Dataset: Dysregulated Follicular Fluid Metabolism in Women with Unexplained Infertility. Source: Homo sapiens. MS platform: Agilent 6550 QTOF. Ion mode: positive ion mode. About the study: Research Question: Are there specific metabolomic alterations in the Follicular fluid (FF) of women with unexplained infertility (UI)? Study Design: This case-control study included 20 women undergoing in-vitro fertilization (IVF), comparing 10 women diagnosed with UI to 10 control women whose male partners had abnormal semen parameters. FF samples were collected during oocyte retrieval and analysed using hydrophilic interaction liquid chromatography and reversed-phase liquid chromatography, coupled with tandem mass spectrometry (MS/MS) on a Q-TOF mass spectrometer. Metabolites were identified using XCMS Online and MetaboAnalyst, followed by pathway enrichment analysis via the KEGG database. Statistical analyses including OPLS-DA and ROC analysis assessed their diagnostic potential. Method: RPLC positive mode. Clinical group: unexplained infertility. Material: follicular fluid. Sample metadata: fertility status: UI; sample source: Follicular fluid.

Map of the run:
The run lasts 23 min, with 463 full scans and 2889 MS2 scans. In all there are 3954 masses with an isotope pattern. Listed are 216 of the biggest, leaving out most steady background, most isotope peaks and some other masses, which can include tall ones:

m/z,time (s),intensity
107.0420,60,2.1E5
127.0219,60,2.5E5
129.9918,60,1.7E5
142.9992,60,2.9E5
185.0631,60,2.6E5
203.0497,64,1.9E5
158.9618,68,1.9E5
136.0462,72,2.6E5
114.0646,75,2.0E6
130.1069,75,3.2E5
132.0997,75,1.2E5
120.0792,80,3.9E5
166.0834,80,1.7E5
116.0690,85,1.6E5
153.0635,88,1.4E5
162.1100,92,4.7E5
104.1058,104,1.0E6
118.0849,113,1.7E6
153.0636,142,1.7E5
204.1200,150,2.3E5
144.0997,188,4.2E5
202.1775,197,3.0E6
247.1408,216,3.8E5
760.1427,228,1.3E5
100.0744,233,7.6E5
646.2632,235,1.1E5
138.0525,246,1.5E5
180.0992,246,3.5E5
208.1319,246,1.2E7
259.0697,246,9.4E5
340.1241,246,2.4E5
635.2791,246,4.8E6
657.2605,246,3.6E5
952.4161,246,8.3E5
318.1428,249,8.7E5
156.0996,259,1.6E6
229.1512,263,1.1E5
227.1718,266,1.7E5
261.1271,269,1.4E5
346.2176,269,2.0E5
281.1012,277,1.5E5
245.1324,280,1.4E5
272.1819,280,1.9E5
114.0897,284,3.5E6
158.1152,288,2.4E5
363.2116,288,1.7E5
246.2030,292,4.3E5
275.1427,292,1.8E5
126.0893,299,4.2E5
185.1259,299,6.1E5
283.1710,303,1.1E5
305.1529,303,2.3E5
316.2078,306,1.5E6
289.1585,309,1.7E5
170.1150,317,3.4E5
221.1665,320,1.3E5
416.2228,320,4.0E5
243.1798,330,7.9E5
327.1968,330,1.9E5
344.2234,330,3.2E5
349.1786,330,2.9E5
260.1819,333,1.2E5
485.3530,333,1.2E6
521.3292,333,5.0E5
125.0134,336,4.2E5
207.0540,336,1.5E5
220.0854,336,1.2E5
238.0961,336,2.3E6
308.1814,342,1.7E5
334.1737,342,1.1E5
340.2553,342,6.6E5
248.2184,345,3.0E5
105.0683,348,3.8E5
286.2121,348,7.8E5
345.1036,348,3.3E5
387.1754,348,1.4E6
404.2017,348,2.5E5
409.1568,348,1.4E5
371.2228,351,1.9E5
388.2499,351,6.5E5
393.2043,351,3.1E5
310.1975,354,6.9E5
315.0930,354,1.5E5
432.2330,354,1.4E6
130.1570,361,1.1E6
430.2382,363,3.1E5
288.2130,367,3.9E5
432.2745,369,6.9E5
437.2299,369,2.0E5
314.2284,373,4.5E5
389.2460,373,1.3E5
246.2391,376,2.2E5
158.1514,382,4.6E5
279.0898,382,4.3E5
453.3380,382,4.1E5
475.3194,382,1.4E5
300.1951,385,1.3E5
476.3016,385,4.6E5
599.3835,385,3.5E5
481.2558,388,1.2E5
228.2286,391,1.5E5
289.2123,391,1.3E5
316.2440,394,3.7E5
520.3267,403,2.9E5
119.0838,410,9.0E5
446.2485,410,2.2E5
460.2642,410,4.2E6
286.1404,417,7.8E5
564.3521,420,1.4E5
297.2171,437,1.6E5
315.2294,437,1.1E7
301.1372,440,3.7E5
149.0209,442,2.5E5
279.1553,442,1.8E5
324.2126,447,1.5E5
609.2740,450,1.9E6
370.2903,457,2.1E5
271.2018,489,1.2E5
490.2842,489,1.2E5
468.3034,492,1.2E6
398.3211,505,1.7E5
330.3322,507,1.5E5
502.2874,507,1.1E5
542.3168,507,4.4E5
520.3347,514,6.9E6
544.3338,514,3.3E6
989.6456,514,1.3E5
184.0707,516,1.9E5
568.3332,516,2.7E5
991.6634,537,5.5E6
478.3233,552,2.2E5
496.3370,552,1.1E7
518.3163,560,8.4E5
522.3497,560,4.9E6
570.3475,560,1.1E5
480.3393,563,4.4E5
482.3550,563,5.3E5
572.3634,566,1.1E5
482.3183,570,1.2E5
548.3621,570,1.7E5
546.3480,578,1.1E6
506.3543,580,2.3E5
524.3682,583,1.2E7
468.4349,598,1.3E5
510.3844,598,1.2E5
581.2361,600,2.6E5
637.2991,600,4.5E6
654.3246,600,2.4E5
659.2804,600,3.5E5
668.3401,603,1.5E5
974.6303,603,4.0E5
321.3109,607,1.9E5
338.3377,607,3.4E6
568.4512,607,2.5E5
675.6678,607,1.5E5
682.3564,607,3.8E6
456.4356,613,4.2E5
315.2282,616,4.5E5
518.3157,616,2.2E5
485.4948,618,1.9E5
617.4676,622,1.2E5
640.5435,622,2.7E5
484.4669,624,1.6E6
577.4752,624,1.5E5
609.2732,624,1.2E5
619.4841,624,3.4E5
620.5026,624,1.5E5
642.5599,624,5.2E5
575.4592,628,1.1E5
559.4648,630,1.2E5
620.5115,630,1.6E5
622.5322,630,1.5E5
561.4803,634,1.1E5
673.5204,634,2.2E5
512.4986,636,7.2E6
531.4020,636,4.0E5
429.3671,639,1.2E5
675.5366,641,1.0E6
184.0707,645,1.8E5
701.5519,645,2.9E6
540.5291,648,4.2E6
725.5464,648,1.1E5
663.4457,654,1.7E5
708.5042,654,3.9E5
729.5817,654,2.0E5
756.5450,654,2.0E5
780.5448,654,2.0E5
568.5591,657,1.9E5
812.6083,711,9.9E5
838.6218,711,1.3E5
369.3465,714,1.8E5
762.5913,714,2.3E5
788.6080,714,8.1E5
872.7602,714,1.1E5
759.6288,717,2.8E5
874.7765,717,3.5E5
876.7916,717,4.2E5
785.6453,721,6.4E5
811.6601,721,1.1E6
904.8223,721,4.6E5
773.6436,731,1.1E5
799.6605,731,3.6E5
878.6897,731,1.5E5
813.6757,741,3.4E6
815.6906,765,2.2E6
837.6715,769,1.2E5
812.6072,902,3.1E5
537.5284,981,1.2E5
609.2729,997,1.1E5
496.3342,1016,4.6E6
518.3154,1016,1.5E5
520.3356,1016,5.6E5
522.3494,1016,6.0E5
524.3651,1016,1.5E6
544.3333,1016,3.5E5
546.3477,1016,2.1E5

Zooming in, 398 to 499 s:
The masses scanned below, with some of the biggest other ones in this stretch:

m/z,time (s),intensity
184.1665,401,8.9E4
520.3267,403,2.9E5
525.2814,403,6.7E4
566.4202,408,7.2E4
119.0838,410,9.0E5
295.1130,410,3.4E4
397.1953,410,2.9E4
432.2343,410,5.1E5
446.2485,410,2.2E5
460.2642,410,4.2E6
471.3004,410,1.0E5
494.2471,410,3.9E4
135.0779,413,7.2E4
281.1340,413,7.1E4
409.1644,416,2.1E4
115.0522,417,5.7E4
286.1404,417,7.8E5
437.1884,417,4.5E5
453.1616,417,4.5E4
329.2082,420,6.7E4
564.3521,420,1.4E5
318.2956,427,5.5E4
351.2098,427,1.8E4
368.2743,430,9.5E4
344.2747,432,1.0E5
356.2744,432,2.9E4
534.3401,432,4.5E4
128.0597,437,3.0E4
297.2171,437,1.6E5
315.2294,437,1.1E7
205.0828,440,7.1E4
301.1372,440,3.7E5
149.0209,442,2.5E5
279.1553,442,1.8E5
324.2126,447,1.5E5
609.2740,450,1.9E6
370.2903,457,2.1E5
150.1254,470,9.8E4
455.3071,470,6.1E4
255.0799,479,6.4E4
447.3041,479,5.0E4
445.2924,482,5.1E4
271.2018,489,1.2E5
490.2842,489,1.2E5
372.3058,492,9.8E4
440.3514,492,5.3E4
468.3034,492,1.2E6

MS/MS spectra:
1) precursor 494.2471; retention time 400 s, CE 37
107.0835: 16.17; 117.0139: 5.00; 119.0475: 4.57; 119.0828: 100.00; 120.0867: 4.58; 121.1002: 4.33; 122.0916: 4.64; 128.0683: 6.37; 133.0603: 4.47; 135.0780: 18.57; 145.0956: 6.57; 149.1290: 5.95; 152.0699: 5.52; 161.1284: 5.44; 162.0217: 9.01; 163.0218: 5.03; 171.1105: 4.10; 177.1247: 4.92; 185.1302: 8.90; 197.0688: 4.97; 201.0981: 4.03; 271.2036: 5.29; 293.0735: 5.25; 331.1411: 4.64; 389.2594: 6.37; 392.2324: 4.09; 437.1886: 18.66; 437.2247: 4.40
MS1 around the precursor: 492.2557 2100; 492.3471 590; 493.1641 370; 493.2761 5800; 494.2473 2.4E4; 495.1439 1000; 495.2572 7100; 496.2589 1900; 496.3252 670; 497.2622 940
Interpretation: By mass alone: 152.0699 C8H10NO2+, 145.0956 C6H13N2O2+. No confident formula. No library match.

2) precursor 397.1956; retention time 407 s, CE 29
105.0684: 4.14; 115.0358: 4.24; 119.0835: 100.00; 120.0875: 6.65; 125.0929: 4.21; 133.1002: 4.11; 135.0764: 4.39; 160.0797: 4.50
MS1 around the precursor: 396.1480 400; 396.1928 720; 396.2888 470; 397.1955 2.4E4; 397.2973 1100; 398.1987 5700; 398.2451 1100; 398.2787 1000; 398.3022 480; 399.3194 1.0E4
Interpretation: Ion formula C24H29O5+; adduct and structure open. This scan alone may not settle the call. Some main peaks are unassigned, so the spectrum may be mixed.

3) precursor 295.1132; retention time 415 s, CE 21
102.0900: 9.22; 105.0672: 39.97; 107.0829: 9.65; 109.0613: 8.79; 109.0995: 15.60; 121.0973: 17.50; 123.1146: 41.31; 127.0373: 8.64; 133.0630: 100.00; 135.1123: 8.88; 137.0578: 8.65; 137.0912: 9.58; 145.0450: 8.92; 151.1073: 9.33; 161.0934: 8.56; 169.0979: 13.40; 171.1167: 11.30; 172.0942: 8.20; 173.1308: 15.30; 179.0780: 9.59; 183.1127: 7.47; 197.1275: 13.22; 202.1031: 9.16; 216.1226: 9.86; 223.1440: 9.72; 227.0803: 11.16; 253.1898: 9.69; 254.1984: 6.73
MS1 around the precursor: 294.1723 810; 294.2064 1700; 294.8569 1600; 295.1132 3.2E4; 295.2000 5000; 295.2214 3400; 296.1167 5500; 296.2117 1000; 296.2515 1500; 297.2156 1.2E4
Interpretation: By mass alone: 109.0995 C8H13+. No confident formula. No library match.

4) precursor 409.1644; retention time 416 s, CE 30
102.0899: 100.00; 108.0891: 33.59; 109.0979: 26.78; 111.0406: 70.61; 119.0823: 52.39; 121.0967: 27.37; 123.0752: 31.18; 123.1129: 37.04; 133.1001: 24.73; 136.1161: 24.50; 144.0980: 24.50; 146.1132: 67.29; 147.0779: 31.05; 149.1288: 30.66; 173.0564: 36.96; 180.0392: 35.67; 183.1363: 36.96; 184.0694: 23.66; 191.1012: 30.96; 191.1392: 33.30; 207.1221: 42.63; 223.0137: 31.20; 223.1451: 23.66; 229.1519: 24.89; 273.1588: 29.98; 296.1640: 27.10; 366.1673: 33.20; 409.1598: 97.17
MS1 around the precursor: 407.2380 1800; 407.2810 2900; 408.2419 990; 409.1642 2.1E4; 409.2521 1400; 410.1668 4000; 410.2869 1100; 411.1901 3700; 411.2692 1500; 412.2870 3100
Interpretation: By mass alone: 133.1001 C10H13+. No confident formula. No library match.

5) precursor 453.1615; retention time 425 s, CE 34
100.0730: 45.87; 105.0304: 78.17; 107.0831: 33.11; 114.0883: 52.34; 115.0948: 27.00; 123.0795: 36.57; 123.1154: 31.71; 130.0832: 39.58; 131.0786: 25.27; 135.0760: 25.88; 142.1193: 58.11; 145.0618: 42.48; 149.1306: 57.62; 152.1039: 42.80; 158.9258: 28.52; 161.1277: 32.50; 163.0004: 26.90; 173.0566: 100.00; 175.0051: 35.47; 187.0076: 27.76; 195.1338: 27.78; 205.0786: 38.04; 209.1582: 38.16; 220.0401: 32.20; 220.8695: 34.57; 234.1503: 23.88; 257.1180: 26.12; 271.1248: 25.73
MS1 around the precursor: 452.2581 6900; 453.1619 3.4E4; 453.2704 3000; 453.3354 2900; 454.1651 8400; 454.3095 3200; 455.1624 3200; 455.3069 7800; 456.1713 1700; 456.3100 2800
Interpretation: By mass alone: 149.1306 C11H17+, 123.1154 C9H15+. No confident formula. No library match.

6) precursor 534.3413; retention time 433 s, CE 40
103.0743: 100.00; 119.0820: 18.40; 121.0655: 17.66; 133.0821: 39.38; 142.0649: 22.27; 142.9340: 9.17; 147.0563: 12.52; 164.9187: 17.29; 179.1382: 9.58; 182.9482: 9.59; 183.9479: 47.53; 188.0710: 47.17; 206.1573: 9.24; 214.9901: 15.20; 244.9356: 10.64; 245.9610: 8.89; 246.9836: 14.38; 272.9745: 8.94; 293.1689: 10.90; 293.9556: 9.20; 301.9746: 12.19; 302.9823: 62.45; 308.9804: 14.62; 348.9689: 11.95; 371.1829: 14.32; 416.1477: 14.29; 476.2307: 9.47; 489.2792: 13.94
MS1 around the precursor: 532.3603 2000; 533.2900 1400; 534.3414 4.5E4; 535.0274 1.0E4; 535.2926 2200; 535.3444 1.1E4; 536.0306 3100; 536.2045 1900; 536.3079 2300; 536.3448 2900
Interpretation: By mass alone: 142.0649 C10H8N+. No confident formula. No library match.

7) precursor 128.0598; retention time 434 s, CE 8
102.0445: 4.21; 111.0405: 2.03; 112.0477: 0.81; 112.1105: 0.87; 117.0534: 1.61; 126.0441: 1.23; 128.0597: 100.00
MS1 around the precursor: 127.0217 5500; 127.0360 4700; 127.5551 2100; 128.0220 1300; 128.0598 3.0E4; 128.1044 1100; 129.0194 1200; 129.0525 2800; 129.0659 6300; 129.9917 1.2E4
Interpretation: No confident formula. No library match.

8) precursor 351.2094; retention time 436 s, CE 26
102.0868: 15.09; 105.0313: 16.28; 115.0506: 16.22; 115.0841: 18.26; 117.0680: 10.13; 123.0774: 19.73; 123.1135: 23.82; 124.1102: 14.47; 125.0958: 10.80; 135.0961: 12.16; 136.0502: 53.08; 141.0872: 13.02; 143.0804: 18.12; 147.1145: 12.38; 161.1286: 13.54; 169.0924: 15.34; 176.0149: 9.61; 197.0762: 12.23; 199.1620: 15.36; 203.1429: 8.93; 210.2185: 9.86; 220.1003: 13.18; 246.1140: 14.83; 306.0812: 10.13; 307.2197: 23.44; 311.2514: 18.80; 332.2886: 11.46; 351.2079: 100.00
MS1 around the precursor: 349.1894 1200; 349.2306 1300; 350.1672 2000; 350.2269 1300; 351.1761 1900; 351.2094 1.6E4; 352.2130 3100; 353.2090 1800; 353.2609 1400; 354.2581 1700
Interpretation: Precursor loses CO2 to 307.2197. By mass alone: 143.0804 C6H11N2O2+, 125.0958 C8H13O+, 124.1102 C8H14N+, 117.0680 C9H9+. No confident formula. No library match.

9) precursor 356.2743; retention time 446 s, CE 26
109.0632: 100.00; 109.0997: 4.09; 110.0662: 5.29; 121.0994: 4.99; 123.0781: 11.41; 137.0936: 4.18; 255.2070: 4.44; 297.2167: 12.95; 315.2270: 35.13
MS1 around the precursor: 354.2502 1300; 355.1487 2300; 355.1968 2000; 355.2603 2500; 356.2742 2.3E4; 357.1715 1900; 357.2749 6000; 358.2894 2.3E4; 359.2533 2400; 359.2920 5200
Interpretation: Best ion formula, uncertain: C18H39NNaO4+. This ion alone may not settle the call.
Peak assignments: 121.0994 C9H13+; 109.0997 C8H13+; 109.0632 C7H9O+

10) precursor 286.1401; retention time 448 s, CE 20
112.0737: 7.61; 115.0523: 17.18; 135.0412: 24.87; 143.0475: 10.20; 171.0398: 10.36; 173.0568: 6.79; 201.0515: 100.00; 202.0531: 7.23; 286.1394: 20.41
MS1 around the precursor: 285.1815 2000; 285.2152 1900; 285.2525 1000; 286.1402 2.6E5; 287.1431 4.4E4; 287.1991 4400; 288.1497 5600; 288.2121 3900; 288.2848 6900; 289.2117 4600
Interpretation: Ion formula C17H20NO3+; adduct and structure open. This scan alone may not settle the call. Some main peaks are unassigned, so the spectrum may be mixed.

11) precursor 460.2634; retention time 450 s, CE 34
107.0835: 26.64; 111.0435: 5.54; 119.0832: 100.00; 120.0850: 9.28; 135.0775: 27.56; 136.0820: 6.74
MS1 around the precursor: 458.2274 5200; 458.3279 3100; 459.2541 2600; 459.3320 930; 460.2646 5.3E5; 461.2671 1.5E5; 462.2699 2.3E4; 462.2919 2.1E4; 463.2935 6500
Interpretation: Ion formula C26H38NO6+; adduct and structure open. This scan alone may not settle the call. Some main peaks are unassigned, so the spectrum may be mixed.

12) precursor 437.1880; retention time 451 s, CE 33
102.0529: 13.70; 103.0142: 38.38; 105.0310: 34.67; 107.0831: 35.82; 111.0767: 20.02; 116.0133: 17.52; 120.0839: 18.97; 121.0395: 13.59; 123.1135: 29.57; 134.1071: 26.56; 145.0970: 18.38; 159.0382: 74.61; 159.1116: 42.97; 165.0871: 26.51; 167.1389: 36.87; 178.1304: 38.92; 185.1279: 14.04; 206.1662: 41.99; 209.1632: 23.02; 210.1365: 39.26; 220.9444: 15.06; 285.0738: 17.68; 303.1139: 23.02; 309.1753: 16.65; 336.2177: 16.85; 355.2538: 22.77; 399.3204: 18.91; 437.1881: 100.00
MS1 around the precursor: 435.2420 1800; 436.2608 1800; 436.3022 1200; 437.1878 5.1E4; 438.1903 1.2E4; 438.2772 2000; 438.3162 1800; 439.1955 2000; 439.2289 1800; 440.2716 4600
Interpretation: Best ion formula, uncertain: C24H30NaO6+. This ion alone may not settle the call.

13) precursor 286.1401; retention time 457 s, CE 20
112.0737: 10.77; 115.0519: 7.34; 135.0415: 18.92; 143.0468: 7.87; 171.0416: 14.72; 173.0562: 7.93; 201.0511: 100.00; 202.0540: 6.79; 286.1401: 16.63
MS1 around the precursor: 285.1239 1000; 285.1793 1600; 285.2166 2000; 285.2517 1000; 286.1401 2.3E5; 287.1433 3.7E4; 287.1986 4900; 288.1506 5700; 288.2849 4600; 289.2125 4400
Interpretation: Ion formula C17H20NO3+; adduct and structure open. This scan alone may not settle the call. Some main peaks are unassigned, so the spectrum may be mixed.

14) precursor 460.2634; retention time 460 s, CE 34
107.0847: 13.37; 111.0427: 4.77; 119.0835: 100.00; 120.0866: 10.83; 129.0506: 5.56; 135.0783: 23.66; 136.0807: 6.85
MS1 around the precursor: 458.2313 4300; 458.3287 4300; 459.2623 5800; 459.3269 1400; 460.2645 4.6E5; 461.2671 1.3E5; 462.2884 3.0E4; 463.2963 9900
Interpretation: Ion formula C26H38NO6+; adduct and structure open. This scan alone may not settle the call. Some main peaks are unassigned, so the spectrum may be mixed.

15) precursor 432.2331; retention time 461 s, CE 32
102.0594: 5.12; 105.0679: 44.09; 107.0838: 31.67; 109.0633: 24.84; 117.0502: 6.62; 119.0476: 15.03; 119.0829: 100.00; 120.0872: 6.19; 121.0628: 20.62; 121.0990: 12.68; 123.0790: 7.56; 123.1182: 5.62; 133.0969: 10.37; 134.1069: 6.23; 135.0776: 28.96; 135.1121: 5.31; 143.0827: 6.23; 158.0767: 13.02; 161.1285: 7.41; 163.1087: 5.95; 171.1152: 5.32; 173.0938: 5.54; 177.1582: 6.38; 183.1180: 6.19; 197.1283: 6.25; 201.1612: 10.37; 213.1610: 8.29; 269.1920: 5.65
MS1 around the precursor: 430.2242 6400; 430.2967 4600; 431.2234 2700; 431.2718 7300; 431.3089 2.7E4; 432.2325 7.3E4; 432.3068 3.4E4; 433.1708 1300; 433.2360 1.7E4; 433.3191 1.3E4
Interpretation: Best ion formula, uncertain: C24H34NO6+. This scan alone may not settle the call. Some main peaks are unassigned, so the spectrum may be mixed.

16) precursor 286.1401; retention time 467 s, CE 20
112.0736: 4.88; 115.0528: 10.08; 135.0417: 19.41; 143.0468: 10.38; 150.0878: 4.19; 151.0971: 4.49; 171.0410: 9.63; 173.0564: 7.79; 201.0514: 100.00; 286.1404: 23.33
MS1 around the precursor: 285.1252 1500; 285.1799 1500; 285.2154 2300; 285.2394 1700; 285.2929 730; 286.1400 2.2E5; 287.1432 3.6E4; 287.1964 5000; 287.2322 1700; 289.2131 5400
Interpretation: Ion formula C17H20NO3+; adduct and structure open. This scan alone may not settle the call. Some main peaks are unassigned, so the spectrum may be mixed.

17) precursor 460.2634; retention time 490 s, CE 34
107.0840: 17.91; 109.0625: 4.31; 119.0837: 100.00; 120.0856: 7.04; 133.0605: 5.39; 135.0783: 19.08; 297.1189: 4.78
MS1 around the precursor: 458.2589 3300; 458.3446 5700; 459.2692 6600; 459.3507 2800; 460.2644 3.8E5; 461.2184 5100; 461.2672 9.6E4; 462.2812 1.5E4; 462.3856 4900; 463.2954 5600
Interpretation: Best ion formula, uncertain: C26H38NO6+. This scan alone may not settle the call.
Peak assignments: 119.0837 C9H11+; 107.0840 C8H11+

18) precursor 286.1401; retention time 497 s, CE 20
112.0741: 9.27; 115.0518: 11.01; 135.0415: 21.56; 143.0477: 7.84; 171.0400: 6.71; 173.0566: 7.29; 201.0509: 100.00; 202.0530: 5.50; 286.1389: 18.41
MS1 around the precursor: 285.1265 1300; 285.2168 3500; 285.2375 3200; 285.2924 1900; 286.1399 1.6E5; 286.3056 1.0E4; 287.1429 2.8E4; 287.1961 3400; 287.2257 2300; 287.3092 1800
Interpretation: Ion formula C17H20NO3+; adduct and structure open. This scan alone may not settle the call. Some main peaks are unassigned, so the spectrum may be mixed.

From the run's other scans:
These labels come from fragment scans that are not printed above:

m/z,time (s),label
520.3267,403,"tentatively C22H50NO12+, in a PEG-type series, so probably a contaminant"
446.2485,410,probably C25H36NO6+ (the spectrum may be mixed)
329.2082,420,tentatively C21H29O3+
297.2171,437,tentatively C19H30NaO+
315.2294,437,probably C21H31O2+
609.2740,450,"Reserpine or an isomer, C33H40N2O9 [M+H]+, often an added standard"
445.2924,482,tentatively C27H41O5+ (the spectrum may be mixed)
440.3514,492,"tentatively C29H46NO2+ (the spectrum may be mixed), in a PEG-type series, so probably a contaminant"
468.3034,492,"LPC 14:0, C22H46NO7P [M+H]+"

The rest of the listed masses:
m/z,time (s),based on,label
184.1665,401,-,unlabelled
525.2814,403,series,"probably an ethoxylated polymer, one of a series 44.026 Da apart in neutral mass"
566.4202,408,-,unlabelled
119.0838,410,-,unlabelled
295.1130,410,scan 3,unlabelled
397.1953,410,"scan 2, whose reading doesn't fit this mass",unlabelled
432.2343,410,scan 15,tentatively C24H34NO6+ (the spectrum may be mixed)
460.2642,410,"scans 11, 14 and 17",probably C26H38NO6+ (the spectrum may be mixed)
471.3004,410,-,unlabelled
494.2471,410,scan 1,unlabelled
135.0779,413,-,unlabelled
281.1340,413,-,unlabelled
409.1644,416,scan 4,unlabelled
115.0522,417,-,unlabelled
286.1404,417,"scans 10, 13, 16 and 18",probably C17H20NO3+ (the spectrum may be mixed)
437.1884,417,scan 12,tentatively C24H30NaO6+
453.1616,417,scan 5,unlabelled
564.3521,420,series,"probably an ethoxylated polymer, one of a series 44.026 Da apart in neutral mass"
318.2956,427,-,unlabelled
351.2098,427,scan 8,unlabelled
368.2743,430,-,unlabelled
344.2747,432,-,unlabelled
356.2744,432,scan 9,tentatively C18H39NNaO4+
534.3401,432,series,"probably an ethoxylated polymer, one of a series 44.026 Da apart in neutral mass"
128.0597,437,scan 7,unlabelled
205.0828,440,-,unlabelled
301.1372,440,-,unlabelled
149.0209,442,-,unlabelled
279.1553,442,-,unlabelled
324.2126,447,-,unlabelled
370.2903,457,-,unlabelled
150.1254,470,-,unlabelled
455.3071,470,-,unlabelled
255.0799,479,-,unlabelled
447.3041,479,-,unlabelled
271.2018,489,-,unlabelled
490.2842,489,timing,probably [M+Na]+ of the molecule that gives 468.3034 (LPC 14:0)
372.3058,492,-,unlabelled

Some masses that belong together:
- At 492 s, 2 masses probably come from one molecule, LPC 14:0 (C22H46NO7P): 468.3034 [M+H]+ and 490.2842 [M+Na]+.